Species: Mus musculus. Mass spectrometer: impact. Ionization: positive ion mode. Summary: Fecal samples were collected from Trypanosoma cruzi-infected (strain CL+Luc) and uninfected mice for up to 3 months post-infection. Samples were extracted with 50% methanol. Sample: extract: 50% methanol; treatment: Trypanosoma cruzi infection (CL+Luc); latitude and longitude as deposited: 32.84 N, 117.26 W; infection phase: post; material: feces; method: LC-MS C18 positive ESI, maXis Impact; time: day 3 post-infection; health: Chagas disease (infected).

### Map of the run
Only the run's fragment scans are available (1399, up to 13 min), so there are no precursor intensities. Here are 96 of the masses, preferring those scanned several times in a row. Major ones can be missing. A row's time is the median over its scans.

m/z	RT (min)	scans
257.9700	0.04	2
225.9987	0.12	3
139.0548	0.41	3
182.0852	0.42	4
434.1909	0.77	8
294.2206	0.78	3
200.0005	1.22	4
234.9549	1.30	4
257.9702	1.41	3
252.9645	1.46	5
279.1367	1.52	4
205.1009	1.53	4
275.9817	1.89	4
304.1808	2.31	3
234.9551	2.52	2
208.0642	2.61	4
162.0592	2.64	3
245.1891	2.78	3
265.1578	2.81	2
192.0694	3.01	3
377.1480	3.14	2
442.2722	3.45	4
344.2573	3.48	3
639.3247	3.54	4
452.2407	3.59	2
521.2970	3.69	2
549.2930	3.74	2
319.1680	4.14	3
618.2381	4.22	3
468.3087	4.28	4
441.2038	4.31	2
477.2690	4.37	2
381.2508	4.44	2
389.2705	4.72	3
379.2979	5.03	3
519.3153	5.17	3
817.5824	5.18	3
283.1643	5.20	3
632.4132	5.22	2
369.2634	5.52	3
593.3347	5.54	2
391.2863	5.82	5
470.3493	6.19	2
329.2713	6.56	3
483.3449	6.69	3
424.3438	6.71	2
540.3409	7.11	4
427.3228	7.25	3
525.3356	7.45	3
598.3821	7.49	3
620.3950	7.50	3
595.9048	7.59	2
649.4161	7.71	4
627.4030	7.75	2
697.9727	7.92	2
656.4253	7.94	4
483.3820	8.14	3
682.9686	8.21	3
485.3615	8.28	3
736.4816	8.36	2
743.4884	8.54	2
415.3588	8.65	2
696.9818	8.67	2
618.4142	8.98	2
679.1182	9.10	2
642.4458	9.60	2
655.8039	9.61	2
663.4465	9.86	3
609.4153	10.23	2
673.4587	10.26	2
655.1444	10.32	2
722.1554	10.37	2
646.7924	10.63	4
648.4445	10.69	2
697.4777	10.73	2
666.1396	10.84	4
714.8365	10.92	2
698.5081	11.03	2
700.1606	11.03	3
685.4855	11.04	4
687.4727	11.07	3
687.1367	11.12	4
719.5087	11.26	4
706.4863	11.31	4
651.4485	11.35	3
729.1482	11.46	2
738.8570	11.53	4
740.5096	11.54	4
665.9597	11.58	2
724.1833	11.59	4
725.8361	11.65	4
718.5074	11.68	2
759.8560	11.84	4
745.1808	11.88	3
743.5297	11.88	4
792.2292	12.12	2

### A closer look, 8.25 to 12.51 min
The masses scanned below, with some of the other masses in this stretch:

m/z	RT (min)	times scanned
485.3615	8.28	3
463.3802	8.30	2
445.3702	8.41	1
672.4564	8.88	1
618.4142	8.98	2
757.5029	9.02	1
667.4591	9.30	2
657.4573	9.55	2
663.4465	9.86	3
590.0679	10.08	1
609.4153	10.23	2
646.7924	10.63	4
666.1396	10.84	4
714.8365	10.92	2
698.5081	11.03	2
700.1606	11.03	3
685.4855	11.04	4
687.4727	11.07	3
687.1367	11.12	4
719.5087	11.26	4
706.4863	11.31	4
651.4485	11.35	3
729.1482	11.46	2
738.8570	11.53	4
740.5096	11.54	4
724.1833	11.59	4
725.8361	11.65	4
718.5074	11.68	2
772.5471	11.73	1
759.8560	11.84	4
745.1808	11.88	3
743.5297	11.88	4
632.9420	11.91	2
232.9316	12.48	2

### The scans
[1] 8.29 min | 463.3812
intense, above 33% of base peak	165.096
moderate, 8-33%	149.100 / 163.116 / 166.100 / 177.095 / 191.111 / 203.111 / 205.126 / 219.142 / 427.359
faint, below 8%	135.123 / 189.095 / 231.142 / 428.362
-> Mass differences fit 2 H2O to 427.359. Best ion formula, uncertain: C29H51O4+. This ion alone may not settle the call. Much of the strong signal is not assigned to this ion.

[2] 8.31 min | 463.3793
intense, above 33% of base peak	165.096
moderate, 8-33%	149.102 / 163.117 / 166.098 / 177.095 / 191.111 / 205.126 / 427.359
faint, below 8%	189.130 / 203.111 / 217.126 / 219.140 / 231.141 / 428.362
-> Mass differences fit 2 H2O to 427.359. Best ion formula, uncertain: C29H51O4+. This ion alone may not settle the call. Much of the strong signal is not assigned to this ion.

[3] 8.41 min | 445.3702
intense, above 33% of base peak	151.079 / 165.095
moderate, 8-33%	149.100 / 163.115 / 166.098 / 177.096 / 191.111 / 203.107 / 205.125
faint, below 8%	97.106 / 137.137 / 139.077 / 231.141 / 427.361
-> The ion is C29H49O3+. A better scan would help confirm this. Much of the strong signal is not assigned to this ion.

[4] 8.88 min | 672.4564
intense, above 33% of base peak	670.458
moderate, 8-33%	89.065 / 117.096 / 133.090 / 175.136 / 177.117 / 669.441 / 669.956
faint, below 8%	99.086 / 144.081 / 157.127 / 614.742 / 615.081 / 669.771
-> Best ion formula, uncertain: C32H66NO13+. The call may need more than this one scan. Much of the strong signal is not assigned to this ion.

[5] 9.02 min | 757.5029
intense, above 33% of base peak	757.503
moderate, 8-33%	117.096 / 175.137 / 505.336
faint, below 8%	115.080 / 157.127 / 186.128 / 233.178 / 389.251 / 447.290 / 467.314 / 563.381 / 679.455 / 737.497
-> Mass differences fit HF to 737.497, C6H6 to 679.455.

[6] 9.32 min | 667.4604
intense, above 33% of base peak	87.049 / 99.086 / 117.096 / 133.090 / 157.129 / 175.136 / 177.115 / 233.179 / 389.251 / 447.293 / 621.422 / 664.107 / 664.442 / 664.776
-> Mass differences fit C2H6O to 621.422.

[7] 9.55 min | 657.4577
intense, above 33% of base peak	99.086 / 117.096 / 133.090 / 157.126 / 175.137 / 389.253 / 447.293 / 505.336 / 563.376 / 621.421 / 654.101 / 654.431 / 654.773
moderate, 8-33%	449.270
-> Best ion formula, uncertain: C34H66NaO10+. The call may need more than this one scan. Much of the strong signal is not assigned to this ion.

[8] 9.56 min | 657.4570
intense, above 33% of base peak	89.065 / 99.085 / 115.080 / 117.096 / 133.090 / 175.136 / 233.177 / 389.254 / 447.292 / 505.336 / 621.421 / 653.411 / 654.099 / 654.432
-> Best ion formula, uncertain: C34H66NaO10+. The call may need more than this one scan. Much of the strong signal is not assigned to this ion.

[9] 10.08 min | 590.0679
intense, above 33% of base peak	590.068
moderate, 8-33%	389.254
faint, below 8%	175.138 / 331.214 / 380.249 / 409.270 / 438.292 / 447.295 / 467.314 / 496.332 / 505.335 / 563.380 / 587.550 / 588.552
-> Reads as inorganic or metal-containing ion. A better scan would help confirm this.

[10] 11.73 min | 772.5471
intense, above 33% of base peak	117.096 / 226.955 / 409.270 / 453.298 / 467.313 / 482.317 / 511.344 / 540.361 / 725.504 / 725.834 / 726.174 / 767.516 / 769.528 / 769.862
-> No annotation.

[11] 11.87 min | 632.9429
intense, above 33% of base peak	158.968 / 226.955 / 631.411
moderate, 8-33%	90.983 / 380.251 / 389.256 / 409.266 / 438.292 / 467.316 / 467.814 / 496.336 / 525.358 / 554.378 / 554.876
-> Reads as inorganic or metal-containing ion. A better scan would help confirm this.

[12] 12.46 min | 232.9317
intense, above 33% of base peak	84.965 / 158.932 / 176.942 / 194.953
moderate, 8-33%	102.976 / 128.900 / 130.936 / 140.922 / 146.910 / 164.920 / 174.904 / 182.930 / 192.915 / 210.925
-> Reads as inorganic or metal-containing ion.

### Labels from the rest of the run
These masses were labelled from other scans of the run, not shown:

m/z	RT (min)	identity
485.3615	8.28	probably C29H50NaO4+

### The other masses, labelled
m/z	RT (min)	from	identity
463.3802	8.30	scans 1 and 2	tentatively C29H51O4+ (the spectrum may be mixed)
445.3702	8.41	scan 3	probably C29H49O3+ (the spectrum may be mixed)
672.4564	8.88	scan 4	tentatively C32H66NO13+ (the spectrum may be mixed)
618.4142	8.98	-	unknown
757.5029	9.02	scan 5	unknown
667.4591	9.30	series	likely an ethoxylated polymer, in a series with steps of C2H4O
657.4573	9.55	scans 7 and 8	tentatively C34H66NaO10+ (the spectrum may be mixed), in a PEG-type series, so probably a contaminant
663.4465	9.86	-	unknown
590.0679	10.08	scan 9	probably an inorganic or metal-containing ion
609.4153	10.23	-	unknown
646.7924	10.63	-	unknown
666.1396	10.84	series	likely an ethoxylated polymer, in a series with steps of C2H4O
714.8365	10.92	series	likely an ethoxylated polymer, in a series with steps of C2H4O
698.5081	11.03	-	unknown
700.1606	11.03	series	likely an ethoxylated polymer, in a series with steps of C2H4O
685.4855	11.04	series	likely an ethoxylated polymer, in a series with steps of C2H4O
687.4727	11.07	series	likely an ethoxylated polymer, in a series with steps of C2H4O
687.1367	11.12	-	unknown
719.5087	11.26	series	likely an ethoxylated polymer, in a series with steps of C2H4O
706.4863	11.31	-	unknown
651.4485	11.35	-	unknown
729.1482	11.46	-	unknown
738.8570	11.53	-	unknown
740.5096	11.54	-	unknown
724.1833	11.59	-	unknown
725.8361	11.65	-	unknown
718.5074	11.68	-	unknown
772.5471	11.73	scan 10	unknown
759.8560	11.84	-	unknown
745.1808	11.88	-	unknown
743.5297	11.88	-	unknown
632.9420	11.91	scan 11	probably an inorganic or metal-containing ion
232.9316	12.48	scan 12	probably an inorganic or metal-containing ion